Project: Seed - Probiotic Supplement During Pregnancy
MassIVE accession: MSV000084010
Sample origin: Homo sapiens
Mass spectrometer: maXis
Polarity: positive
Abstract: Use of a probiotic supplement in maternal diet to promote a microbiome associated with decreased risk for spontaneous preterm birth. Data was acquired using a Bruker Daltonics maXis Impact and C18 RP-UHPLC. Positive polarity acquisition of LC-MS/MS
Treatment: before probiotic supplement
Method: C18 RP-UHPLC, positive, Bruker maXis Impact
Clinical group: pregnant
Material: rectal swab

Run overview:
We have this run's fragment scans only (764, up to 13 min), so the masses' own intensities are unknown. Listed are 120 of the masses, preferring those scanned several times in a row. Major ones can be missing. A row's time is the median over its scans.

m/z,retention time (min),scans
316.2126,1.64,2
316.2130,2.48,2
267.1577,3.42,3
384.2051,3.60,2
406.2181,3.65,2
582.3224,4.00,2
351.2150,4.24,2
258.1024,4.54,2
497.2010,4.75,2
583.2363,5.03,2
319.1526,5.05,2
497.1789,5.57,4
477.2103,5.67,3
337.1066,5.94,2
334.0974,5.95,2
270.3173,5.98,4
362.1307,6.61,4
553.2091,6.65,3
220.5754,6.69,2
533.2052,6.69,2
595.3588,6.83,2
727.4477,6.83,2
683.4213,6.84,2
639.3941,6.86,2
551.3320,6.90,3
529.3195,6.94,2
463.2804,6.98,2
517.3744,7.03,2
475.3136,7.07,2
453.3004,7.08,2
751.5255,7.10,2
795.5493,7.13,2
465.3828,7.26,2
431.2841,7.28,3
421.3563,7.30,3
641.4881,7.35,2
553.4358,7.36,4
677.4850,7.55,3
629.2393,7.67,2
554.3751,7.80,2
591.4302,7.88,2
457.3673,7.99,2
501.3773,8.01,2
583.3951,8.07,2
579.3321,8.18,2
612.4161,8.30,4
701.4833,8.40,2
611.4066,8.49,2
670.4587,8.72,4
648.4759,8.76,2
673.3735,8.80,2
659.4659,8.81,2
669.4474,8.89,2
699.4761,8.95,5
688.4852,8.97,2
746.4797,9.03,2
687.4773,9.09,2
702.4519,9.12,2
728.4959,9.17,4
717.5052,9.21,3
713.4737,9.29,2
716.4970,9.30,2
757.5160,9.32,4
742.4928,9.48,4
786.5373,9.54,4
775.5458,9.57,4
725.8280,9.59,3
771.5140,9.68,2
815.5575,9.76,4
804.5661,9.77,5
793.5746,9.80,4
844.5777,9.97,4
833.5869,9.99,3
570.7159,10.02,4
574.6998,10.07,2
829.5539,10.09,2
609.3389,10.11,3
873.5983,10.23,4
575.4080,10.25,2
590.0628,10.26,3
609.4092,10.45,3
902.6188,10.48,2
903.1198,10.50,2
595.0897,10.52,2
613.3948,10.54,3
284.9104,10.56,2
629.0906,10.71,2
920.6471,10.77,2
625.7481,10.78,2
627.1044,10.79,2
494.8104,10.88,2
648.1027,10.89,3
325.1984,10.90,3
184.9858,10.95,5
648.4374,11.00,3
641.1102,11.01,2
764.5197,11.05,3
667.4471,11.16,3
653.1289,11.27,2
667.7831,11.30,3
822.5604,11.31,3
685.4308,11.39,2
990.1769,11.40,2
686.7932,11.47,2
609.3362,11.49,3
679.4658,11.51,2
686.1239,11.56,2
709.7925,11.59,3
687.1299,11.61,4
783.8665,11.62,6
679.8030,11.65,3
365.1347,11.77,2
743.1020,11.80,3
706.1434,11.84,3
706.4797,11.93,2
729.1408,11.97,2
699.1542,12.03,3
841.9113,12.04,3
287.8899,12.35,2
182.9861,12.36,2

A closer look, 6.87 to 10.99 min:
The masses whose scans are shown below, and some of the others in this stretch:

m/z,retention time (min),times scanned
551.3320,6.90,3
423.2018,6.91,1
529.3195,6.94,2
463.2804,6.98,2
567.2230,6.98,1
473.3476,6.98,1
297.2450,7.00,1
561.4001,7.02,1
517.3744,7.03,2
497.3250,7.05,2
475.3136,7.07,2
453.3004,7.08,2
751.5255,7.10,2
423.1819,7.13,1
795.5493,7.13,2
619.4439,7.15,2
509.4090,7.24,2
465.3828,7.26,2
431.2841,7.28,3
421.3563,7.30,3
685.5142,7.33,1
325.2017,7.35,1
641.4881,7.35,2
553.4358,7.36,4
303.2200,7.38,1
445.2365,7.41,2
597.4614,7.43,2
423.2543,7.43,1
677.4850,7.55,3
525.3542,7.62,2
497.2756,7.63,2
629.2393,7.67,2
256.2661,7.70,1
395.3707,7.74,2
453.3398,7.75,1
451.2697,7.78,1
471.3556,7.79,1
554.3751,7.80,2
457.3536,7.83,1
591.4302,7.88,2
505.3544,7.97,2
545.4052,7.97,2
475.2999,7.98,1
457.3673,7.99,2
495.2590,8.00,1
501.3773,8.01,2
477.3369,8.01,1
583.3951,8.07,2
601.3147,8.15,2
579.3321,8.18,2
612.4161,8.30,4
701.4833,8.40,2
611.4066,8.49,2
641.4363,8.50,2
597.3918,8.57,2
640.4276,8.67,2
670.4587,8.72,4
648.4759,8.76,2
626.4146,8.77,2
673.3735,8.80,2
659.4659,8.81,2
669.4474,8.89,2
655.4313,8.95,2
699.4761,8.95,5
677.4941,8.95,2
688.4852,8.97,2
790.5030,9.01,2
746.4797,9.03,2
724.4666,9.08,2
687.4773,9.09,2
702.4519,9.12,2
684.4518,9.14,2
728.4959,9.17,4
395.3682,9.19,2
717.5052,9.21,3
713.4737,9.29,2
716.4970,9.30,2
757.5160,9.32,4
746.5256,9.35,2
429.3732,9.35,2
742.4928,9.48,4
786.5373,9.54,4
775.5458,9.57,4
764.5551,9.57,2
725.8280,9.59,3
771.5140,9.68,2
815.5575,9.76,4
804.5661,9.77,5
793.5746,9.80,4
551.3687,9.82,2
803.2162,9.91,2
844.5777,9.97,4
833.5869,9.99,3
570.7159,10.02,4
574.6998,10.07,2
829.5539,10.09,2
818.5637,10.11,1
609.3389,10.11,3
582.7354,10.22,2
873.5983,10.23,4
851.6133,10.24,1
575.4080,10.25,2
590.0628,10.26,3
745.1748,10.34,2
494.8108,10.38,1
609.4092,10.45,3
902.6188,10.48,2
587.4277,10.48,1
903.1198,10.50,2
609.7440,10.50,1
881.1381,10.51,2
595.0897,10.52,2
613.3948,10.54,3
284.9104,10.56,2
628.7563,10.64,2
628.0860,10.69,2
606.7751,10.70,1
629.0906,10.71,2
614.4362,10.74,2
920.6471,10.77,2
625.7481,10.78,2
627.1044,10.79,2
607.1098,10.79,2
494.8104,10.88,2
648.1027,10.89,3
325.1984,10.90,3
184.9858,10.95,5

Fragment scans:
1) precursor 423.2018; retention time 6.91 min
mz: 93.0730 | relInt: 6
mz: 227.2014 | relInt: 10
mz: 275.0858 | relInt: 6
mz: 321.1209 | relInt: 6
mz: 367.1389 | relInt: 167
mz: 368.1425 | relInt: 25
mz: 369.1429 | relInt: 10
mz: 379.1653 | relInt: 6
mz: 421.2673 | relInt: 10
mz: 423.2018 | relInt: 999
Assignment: Tentative composition C20H32NaO8+. Another ion of the same compound would help confirm this. Confidence 0.67.
Annotated peaks: 423.2018 C20H32NaO8+ (precursor) | 367.1389 C16H24NaO8+ (C4H8 lost) | 227.2014 C14H27O2+

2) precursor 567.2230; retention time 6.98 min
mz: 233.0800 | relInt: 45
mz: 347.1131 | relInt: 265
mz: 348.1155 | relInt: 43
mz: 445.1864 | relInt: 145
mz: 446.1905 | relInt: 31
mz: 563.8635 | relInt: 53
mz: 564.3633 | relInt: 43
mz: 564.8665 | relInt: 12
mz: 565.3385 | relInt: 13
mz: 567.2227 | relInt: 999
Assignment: Ion C29H36NaO10+, likely [M+Na]+ of C29H36O10; structure open. This scan alone may not settle the call. Confidence 0.72.

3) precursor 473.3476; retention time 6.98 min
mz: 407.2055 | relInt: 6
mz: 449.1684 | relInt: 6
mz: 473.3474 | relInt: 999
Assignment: Tentative composition C24H50NaO7+. This scan alone may not settle the call.

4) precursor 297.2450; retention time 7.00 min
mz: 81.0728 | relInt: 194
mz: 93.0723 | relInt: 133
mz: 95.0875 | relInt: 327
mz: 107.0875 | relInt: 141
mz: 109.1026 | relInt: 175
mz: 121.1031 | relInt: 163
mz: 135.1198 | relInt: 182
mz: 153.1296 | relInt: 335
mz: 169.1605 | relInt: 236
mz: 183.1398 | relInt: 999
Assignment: Composition C18H33O3+; not identified further. This scan alone may not settle the call. Confidence 0.98.
Annotated peaks: 183.1398 C11H19O2+ | 169.1605 C11H21O+ | 121.1031 C9H13+ | 109.1026 C8H13+ | 107.0875 C8H11+ | 95.0875 C7H11+

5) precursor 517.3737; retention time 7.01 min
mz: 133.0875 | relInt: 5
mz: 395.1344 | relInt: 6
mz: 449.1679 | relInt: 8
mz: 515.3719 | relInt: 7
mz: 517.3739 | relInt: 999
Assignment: Tentative composition C26H54NaO8+. This scan alone may not settle the call.

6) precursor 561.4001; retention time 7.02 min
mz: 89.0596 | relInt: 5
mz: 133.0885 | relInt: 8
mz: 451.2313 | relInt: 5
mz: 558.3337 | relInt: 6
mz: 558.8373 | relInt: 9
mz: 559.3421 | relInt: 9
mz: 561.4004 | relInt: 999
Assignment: Tentative composition C28H58NaO9+. This scan alone may not settle the call.

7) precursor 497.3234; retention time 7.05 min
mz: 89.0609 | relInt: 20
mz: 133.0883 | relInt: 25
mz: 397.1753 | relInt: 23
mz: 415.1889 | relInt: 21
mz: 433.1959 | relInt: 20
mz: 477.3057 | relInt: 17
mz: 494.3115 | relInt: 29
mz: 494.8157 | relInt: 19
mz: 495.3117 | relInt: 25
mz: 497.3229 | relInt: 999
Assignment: Low-mass fragments fit 89.0609 C4H9O2+. Often a marker: 89.0609 (polyethylene glycol unit); isomers are possible. No confident formula. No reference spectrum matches.

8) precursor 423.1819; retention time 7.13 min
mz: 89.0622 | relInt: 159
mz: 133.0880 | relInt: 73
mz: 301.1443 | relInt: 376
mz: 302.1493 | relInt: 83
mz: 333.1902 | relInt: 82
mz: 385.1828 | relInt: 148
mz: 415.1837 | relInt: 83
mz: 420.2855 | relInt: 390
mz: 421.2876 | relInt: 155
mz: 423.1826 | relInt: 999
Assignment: Tentative composition C23H28NaO6+. This scan alone may not settle the call.

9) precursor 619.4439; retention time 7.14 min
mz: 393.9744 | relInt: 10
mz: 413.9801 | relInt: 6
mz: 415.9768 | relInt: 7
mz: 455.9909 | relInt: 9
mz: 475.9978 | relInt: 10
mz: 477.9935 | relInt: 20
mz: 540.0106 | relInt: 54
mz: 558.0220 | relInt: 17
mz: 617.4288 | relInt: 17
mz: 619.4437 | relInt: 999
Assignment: Tentative composition C31H64NaO10+. Another ion of the same compound would help confirm this.

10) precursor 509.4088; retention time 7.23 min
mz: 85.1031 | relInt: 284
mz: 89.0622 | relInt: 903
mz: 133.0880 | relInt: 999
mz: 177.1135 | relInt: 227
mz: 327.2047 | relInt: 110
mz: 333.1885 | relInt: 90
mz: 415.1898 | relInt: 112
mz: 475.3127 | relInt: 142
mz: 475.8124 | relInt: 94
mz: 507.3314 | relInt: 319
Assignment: Tentative composition C27H57O8+. Confidence 0.52.
Ranked candidates for C27H56O8 [M+H]+: 21% CCCCCCCCCCCCCOCCOCCOCCOCCOCCOCCOCCO | 4% CC(C)CCCCCCCCCCOCCOCCOCCOCCOCCOCCOCCO | 75% something else
Annotated peaks: 327.2047 C14H31O8+ | 85.1031 C6H13+

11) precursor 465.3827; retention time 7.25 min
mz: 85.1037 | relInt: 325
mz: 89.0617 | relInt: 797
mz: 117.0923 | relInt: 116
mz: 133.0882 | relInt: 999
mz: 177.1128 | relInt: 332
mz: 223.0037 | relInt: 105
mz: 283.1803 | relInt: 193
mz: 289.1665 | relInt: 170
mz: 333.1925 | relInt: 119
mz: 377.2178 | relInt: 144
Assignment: Composition C25H53O7+; not identified further. This scan alone may not settle the call. Some main peaks are unassigned, so the spectrum may be mixed.

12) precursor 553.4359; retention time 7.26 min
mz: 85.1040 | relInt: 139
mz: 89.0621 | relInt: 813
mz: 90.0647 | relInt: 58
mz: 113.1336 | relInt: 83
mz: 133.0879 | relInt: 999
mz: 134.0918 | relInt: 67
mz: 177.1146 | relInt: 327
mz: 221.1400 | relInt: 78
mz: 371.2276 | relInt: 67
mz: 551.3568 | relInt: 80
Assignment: Composition C29H61O9+; not identified further. This scan alone may not settle the call. Some main peaks are unassigned, so the spectrum may be mixed.

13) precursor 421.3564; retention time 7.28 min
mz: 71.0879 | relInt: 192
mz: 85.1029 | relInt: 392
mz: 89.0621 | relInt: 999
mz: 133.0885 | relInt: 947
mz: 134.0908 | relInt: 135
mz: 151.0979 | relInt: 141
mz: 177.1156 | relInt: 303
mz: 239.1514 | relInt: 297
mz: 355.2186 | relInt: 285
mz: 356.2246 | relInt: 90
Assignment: Tentative composition C23H49O6+. This spectrum alone may not be enough to confirm it. Some main peaks are unassigned, so the spectrum may be mixed.

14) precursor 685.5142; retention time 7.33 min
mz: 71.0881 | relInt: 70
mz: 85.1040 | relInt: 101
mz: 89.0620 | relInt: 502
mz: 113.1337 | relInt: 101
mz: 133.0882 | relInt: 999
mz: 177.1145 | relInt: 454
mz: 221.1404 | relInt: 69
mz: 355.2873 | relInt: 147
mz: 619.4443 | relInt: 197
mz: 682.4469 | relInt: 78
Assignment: Low-mass fragments fit 113.1337 C8H17+. No confident formula. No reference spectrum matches.

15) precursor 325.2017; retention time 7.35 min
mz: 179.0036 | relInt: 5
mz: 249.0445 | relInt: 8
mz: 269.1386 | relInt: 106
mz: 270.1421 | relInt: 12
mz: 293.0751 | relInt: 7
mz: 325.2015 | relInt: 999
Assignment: Mass differences fit C4H8 to 269.1386. Tentative formulas, best first: C18H29O5+ 0.11. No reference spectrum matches.

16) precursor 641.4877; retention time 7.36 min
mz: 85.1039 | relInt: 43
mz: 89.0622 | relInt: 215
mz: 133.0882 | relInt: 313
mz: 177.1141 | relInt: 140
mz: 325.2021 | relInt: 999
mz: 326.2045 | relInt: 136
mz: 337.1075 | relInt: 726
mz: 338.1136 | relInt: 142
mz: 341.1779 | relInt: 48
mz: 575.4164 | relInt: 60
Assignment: Composition C33H69O11+; not identified further. This scan alone may not settle the call.

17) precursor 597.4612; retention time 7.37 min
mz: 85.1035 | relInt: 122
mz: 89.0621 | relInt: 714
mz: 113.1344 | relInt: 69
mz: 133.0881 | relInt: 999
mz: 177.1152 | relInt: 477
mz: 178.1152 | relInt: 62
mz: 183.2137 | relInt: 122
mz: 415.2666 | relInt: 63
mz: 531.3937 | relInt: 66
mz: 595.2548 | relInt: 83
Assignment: Tentative composition C31H65O10+. This scan alone may not settle the call. Some main peaks are unassigned, so the spectrum may be mixed.

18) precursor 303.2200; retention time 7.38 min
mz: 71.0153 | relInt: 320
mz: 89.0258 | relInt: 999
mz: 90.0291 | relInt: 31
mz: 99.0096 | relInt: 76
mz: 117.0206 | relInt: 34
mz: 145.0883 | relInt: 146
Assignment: Tentative composition C16H31O5+. This scan alone may not settle the call. Some main peaks are unassigned, so the spectrum may be mixed.

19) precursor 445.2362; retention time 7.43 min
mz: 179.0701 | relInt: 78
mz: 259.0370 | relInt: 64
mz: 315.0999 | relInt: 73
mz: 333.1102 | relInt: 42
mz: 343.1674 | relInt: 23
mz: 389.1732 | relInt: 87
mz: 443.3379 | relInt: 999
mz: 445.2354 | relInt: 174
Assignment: Tentative composition C20H39NaO7P+. This scan alone may not settle the call. Some main peaks are unassigned, so the spectrum may be mixed.

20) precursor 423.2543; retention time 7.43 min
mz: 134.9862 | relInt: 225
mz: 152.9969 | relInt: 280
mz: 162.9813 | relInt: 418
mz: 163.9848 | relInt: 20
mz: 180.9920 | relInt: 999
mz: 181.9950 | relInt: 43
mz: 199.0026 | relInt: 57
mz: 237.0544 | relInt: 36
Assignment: Tentatively dibutyl 2-dibutoxyphosphorylbutanedioate, CCCCOC(=O)CC(C(=O)OCCCC)P(=O)(OCCCC)OCCCC (C20H39O7P, [M+H]+). This scan alone may not settle the call. Confidence 0.57.
Ranked candidates for C20H39O7P [M+H]+: 57% dibutyl 2-dibutoxyphosphorylbutanedioate, CCCCOC(=O)CC(C(=O)OCCCC)P(=O)(OCCCC)OCCCC | 43% something else
Annotated peaks: 180.9920 C4H6O6P+ | 152.9969 C3H6O5P+ | 134.9862 C3H4O4P+

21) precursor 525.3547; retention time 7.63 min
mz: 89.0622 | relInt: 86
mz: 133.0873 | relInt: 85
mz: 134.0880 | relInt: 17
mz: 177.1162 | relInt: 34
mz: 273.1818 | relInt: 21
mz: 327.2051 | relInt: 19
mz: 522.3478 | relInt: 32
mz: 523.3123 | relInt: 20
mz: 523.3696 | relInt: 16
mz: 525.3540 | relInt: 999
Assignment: No confident formula. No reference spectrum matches.

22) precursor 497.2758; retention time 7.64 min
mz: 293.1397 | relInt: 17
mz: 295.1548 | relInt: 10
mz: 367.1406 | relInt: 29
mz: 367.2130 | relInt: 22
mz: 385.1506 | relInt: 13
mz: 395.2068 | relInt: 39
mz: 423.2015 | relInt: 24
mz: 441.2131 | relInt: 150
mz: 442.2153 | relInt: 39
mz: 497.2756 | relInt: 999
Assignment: Ion C28H43NaO4P+, likely [M+Na]+ of C28H43O4P; structure open. Another ion of the same compound would help confirm this. Confidence 0.85.
Annotated peaks: 497.2756 C28H43NaO4P+ (precursor) | 441.2131 C24H35NaO4P+ (C4H8 lost) | 385.1506 C20H27NaO4P+ | 367.1406 C20H25NaO3P+

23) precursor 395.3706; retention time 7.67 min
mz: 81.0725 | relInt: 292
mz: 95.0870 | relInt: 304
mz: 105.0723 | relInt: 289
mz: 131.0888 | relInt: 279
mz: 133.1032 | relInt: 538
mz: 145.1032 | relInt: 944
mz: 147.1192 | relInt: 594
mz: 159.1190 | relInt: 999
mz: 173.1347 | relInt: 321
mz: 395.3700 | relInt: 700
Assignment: Ion C29H47+, likely [M+H-2H2O]+ of C29H50O2; structure open. Confidence 0.90. Class: Steroids and steroid derivatives.
Annotated peaks: 395.3700 C29H47+ (precursor) | 173.1347 C13H17+ | 159.1190 C12H15+ | 145.1032 C11H13+ | 133.1032 C10H13+ | 95.0870 C7H11+

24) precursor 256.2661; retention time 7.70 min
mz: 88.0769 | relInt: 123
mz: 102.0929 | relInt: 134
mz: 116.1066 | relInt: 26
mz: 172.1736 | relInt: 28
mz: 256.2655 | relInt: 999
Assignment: [M+H]+ of C16H33NO; a weak lead is Palmitamide, CCCCCCCCCCCCCCCC(N)=O or something close to it. Confidence 0.67.
Ranked candidates for C16H33NO [M+H]+: 49% Palmitamide, CCCCCCCCCCCCCCCC(N)=O | 5% N-methylpentadecanamide, CCCCCCCCCCCCCCC(=O)NC | 46% something else
Annotated peaks: 256.2655 C16H34NO+ (precursor) | 116.1066 C6H14NO+ | 102.0929 C5H12NO+ | 88.0769 C4H10NO+

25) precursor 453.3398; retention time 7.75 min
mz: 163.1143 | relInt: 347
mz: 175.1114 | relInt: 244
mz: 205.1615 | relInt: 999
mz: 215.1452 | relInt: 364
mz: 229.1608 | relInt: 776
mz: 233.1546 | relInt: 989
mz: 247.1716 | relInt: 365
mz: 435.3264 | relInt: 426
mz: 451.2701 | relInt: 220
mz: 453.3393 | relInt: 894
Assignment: Composition C30H45O3+; not identified further. This scan alone may not settle the call. Confidence 0.91.
Annotated peaks: 453.3393 C30H45O3+ (precursor) | 435.3264 C30H43O2+ (H2O lost) | 247.1716 C16H23O2+ | 233.1546 C15H21O2+ | 229.1608 C16H21O+ | 215.1452 C15H19O+ | 175.1114 C12H15O+

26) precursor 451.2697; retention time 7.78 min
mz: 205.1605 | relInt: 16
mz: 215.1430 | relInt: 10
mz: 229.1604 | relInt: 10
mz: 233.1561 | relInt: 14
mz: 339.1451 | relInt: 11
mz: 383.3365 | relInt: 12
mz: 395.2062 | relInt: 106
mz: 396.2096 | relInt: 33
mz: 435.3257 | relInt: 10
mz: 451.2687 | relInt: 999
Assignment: Tentatively Laserpitin, CC=C(C)C(=O)OC1CC(C)(O)C(=O)C(OC(=O)C(C)=CC)C2(C)CCC(O)(C(C)C)C12 (C25H38O7, [M+H]+). This scan alone may not settle the call. Confidence 0.62.
Ranked candidates for C25H38O7 [M+H]+: 62% Laserpitin, CC=C(C)C(=O)OC1CC(C)(O)C(=O)C(OC(=O)C(C)=CC)C2(C)CCC(O)(C(C)C)C12 | 38% something else
Annotated peaks: 451.2687 C25H39O7+ (precursor) | 395.2062 C21H31O7+ (C4H8 lost) | 339.1451 C17H23O7+ | 233.1561 C15H21O2+ | 229.1604 C16H21O+ | 215.1430 C15H19O+ | 205.1605 C14H21O+

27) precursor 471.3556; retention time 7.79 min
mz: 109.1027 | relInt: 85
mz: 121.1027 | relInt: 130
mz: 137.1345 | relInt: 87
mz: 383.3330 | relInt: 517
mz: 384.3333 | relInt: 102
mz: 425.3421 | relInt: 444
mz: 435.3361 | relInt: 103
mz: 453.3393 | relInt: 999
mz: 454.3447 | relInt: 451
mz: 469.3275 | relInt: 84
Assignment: Mass differences fit 2 H2O to 435.3361. Low-mass fragments fit 137.1345 C10H17+, 121.1027 C9H13+, 109.1027 C8H13+. No confident formula. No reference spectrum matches.

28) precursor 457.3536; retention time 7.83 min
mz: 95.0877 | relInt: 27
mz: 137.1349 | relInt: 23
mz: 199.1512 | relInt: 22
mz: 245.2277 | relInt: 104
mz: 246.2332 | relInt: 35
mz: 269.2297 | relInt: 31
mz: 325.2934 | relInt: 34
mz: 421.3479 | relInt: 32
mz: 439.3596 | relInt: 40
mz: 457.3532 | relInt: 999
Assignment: No confident formula. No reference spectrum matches.

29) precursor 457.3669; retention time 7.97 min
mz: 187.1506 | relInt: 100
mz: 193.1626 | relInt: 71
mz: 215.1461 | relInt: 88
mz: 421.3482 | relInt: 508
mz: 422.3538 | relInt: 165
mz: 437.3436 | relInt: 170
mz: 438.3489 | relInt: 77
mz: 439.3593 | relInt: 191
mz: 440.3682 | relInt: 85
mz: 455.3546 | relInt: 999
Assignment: Tentative composition C30H49O3+. This scan alone may not settle the call.

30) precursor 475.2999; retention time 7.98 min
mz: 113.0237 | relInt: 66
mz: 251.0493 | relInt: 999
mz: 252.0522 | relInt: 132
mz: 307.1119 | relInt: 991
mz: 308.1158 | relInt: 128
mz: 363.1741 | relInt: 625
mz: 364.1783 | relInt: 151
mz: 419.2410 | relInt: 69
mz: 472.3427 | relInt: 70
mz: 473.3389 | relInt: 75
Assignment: Ion C28H44O4P+, likely [M+H]+ of C28H43O4P; structure open. Confidence 0.89.
Annotated peaks: 363.1741 C20H28O4P+ | 307.1119 C16H20O4P+

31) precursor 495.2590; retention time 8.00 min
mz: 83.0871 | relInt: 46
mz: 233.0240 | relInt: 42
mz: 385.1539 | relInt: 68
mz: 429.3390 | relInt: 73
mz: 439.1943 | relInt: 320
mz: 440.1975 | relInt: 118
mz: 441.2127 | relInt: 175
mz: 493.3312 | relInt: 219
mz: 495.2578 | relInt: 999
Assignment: Mass differences fit C4H8 to 439.1943. Low-mass fragments fit 83.0871 C6H11+. No confident formula. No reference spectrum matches.

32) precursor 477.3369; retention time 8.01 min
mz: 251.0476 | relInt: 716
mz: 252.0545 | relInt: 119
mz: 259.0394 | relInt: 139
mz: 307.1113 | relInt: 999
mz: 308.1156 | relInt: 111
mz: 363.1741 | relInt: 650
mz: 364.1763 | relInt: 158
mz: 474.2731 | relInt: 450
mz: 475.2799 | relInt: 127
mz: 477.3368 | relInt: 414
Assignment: Tentative composition C30H46NaO3+. Another ion of the same compound would help confirm this. Some main peaks are unassigned, so the spectrum may be mixed.

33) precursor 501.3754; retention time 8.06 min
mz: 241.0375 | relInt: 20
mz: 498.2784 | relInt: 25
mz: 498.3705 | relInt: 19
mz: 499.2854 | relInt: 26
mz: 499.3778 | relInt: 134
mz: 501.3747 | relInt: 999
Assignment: Tentative composition C28H53O7+. Another ion of the same compound would help confirm this.

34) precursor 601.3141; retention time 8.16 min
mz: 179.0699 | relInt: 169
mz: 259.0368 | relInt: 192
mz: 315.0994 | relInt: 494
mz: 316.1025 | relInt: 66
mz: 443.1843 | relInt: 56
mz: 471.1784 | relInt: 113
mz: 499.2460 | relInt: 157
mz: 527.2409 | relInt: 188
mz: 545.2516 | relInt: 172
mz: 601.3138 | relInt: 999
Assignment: Ion C28H51NaO10P+, likely [M+Na]+ of C28H51O10P; structure open. This scan alone may not settle the call. Confidence 0.76.
Annotated peaks: 601.3138 C28H51NaO10P+ (precursor) | 545.2516 C24H43NaO10P+ (C4H8 lost) | 527.2409 C24H41NaO9P+ (C4H10O lost) | 471.1784 C20H33NaO9P+

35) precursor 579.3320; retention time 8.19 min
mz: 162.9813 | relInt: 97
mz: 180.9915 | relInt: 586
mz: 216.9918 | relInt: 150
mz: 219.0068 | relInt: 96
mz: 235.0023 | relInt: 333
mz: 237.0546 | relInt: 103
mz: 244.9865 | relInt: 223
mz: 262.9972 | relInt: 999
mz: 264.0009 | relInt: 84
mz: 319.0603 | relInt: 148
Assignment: Appears at about the same time as scan 34, and the two masses fit one molecule, C28H51O10P, as [M+Na]+ there and [M+H]+ here. The ion is then C28H52O10P+.

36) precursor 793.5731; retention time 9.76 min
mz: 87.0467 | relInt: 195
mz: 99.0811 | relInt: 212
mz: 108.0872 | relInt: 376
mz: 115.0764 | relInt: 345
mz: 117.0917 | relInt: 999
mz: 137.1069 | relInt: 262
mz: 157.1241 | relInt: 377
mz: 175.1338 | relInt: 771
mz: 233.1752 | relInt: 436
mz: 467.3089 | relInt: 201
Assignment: Tentative composition C44H83NaO8P+. Another ion of the same compound would help confirm this. Confidence 0.57.
Annotated peaks: 467.3089 C23H48O7P+ | 233.1752 C12H25O4+ | 175.1338 C9H19O3+ | 157.1241 C9H17O2+ | 117.0917 C6H13O2+ | 115.0764 C6H11O2+ | 99.0811 C6H11O+

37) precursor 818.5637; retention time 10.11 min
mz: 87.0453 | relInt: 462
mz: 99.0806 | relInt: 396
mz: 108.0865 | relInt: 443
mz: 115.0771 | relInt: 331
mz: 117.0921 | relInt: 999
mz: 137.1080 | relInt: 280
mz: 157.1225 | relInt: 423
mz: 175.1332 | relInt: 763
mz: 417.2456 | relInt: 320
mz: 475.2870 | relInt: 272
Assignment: Low-mass fragments fit 137.1080 C8H13N2+, 115.0771 C6H11O2+, 87.0453 C4H7O2+. No confident formula. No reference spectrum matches.

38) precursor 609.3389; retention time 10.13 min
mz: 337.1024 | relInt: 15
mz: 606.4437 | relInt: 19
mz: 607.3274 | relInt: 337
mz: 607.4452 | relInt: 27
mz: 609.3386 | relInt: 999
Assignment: Tentative composition C34H50NaO8+. This scan alone may not settle the call.

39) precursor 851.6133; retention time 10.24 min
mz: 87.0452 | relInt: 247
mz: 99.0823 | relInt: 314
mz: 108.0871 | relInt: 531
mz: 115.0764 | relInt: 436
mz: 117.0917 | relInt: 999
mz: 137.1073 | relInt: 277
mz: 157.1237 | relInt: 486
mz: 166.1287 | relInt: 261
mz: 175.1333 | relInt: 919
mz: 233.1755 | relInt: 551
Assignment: Low-mass fragments fit 99.0823 C6H11O+, 87.0452 C4H7O2+. No confident formula. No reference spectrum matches.

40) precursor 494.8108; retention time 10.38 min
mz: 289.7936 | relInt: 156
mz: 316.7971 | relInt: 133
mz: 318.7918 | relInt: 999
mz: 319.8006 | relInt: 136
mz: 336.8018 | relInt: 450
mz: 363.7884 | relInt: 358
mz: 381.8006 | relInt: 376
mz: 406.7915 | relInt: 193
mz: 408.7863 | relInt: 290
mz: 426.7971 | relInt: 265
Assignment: Reads as inorganic or metal-containing ion. Confidence 0.80.

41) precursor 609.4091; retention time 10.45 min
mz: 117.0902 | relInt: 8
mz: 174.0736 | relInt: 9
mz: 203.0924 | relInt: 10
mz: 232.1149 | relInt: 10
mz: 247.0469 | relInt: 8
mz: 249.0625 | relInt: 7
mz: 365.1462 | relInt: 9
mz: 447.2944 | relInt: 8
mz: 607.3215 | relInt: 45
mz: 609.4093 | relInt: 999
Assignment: Reads as siloxane background ion. This scan alone may not settle the call. Confidence 0.92.

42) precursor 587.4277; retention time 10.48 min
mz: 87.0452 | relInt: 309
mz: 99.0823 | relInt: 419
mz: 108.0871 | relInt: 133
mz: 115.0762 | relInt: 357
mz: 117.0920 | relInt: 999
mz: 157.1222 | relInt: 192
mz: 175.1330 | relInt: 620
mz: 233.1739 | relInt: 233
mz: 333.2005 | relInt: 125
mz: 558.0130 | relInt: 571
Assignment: Low-mass fragments fit 99.0823 C6H11O+, 87.0452 C4H7O2+. No confident formula. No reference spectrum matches.

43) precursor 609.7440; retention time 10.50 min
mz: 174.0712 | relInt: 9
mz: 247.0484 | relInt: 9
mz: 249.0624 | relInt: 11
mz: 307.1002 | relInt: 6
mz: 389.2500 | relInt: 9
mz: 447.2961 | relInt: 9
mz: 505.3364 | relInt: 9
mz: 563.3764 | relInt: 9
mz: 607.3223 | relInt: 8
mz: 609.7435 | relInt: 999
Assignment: Reads as siloxane background ion. This scan alone may not settle the call. Confidence 0.92.

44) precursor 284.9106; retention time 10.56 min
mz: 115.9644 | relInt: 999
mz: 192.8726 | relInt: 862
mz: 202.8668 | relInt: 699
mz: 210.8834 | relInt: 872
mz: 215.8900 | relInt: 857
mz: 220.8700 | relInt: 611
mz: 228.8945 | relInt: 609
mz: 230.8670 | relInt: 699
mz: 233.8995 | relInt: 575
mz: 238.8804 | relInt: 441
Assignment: Reads as inorganic or metal-containing ion. Confidence 0.80.

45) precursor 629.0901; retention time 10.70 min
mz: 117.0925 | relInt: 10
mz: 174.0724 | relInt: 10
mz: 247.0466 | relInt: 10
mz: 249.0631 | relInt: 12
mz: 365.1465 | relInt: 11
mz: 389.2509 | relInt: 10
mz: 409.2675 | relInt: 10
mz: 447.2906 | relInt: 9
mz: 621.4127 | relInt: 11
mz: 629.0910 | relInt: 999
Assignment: Reads as siloxane background ion. This scan alone may not settle the call. Confidence 0.85.

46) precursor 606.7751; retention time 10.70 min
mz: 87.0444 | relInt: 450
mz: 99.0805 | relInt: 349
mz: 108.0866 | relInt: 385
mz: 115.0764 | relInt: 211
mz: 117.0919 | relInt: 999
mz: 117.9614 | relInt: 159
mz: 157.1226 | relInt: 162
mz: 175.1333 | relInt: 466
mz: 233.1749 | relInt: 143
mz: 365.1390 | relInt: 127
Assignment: Low-mass fragments fit 87.0444 C4H7O2+. No confident formula. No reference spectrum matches.

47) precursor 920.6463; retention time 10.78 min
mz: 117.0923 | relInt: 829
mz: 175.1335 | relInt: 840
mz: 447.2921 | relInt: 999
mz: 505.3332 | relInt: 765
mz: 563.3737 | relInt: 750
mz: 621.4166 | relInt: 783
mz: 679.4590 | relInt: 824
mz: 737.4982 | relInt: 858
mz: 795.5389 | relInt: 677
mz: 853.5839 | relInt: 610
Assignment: No confident formula. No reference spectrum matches.

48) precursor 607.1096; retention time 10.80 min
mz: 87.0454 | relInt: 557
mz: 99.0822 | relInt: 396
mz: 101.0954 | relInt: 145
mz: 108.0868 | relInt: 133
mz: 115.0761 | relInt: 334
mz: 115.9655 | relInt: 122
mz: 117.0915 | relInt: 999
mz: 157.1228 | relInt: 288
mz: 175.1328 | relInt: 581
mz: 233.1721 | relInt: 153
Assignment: Low-mass fragments fit 99.0822 C6H11O+, 87.0454 C4H7O2+. No confident formula. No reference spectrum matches.

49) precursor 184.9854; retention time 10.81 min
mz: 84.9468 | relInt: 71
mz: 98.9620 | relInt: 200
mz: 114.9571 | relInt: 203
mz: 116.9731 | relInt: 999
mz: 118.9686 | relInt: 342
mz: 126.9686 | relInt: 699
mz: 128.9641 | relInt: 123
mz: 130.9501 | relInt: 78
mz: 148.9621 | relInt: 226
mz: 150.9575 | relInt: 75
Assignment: Reads as inorganic or metal-containing ion. Confidence 0.80.

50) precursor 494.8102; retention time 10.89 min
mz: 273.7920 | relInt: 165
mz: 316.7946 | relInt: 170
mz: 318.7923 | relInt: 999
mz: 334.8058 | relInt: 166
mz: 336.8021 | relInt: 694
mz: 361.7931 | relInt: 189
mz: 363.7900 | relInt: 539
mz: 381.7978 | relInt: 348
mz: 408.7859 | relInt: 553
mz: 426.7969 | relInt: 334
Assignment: Reads as inorganic or metal-containing ion. Confidence 0.80.

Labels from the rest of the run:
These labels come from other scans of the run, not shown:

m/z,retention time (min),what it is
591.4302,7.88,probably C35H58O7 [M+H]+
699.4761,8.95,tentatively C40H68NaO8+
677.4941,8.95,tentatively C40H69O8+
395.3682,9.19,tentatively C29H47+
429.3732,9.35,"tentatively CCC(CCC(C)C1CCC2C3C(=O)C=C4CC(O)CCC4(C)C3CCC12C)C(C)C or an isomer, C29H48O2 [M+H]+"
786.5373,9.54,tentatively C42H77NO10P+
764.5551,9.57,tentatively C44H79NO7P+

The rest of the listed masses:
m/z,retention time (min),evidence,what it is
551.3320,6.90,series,"likely a PEG-type polymer or detergent, in a series with steps of C2H4O"
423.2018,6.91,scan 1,tentatively C20H32NaO8+
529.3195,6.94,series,"likely a PEG-type polymer or detergent, in a series with steps of C2H4O"
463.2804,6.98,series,"likely a PEG-type polymer or detergent, in a series with steps of C2H4O"
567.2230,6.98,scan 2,probably C29H36O10 [M+Na]+
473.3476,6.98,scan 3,tentatively C24H50NaO7+
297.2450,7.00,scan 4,probably C18H33O3+
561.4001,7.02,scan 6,tentatively C28H58NaO9+
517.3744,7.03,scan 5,tentatively C26H54NaO8+
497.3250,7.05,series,"likely a PEG-type polymer or detergent, in a series with steps of C2H4O"
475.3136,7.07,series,"likely a PEG-type polymer or detergent, in a series with steps of C2H4O"
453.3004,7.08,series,"likely a PEG-type polymer or detergent, in a series with steps of C2H4O"
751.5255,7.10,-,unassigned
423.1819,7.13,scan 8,tentatively C23H28NaO6+
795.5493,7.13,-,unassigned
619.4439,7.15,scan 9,tentatively C31H64NaO10+
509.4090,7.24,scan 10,"tentatively C27H57O8+, in a PEG-type series, so probably a contaminant"
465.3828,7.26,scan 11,"probably C25H53O7+ (the spectrum may be mixed), in a PEG-type series, so probably a contaminant"
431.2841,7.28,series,"likely a PEG-type polymer or detergent, in a series with steps of C2H4O"
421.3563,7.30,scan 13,"tentatively C23H49O6+ (the spectrum may be mixed), in a PEG-type series, so probably a contaminant"
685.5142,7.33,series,"likely a PEG-type polymer or detergent, in a series with steps of C2H4O"
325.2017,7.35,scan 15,unassigned
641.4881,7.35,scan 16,"probably C33H69O11+, in a PEG-type series, so probably a contaminant"
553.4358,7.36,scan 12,"probably C29H61O9+ (the spectrum may be mixed), in a PEG-type series, so probably a contaminant"
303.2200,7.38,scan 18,tentatively C16H31O5+ (the spectrum may be mixed)
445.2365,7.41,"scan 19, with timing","probably [M+Na]+ of the molecule that gives 423.2543 (tentatively dibutyl 2-dibutoxyphosphorylbutanedioate), usually a lab contaminant"
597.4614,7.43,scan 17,"tentatively C31H65O10+ (the spectrum may be mixed), in a PEG-type series, so probably a contaminant"
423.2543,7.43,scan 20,"tentatively dibutyl 2-dibutoxyphosphorylbutanedioate, C20H39O7P [M+H]+, usually a lab contaminant"
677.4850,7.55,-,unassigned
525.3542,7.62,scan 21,unassigned
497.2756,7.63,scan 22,probably C28H43O4P [M+Na]+
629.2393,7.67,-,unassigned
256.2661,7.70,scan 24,"tentatively Palmitamide or an isomer, C16H33NO [M+H]+, usually a lab contaminant"
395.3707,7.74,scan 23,probably C29H50O2 [M+H-2H2O]+
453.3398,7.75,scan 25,probably C30H45O3+
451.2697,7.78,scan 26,"tentatively Laserpitin, C25H38O7 [M+H]+"
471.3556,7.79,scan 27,unassigned
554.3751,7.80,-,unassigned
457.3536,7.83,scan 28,unassigned
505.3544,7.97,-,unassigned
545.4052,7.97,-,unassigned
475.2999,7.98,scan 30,probably C28H43O4P [M+H]+
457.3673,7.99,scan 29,tentatively C30H49O3+
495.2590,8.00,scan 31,unassigned
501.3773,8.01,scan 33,tentatively C28H53O7+
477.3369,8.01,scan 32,tentatively C30H46NaO3+ (the spectrum may be mixed)
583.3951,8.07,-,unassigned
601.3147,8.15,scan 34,probably C28H51O10P [M+Na]+
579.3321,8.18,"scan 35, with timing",probably [M+H]+ of the molecule that gives 601.3147 (C28H51O10P)
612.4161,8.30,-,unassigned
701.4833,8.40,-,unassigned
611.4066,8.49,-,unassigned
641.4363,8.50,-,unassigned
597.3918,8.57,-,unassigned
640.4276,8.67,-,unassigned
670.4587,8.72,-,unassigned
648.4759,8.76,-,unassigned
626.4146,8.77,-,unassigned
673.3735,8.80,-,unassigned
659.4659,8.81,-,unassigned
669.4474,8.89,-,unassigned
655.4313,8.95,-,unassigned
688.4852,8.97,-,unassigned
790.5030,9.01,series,"likely a PEG-type polymer or detergent, in a series with steps of C2H4O"
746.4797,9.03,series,"likely a PEG-type polymer or detergent, in a series with steps of C2H4O"
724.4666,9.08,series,"likely a PEG-type polymer or detergent, in a series with steps of C2H4O"
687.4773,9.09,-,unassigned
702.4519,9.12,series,"likely a PEG-type polymer or detergent, in a series with steps of C2H4O"
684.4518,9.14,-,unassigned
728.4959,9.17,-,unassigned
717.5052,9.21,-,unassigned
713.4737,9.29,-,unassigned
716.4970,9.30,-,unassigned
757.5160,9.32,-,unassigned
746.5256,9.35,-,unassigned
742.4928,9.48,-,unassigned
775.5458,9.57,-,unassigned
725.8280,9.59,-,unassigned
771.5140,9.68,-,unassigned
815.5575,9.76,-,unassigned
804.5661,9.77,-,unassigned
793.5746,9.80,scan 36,tentatively C44H83NaO8P+
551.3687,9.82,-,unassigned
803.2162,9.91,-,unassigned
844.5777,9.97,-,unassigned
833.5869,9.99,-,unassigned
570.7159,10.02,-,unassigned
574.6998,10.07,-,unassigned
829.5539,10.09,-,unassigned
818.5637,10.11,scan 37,unassigned
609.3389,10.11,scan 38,tentatively C34H50NaO8+
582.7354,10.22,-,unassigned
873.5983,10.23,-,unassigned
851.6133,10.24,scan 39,unassigned
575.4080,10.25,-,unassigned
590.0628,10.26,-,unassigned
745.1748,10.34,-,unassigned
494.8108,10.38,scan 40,probably an inorganic or metal-containing ion
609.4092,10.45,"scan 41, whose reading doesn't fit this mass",unassigned
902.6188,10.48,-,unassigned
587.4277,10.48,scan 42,unassigned
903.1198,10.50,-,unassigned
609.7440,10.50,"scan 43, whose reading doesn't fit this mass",unassigned
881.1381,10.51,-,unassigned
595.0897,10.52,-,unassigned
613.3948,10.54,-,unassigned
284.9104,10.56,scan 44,probably an inorganic or metal-containing ion
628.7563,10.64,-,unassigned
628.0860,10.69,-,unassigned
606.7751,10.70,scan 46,unassigned
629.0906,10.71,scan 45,probably a siloxane background ion
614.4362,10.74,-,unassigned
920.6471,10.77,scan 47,unassigned
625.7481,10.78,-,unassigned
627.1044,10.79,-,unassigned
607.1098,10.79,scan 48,unassigned
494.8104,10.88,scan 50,probably an inorganic or metal-containing ion
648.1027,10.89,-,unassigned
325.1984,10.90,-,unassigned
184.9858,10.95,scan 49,probably an inorganic or metal-containing ion

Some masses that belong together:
- At 7.43 min, 2 masses probably come from one molecule, tentatively dibutyl 2-dibutoxyphosphorylbutanedioate (C20H39O7P), usually a lab contaminant: 423.2543 [M+H]+ and 445.2365 [M+Na]+.
- At 8.15 min, 2 masses probably come from one molecule, C28H51O10P: 601.3147 [M+Na]+ and 579.3321 [M+H]+.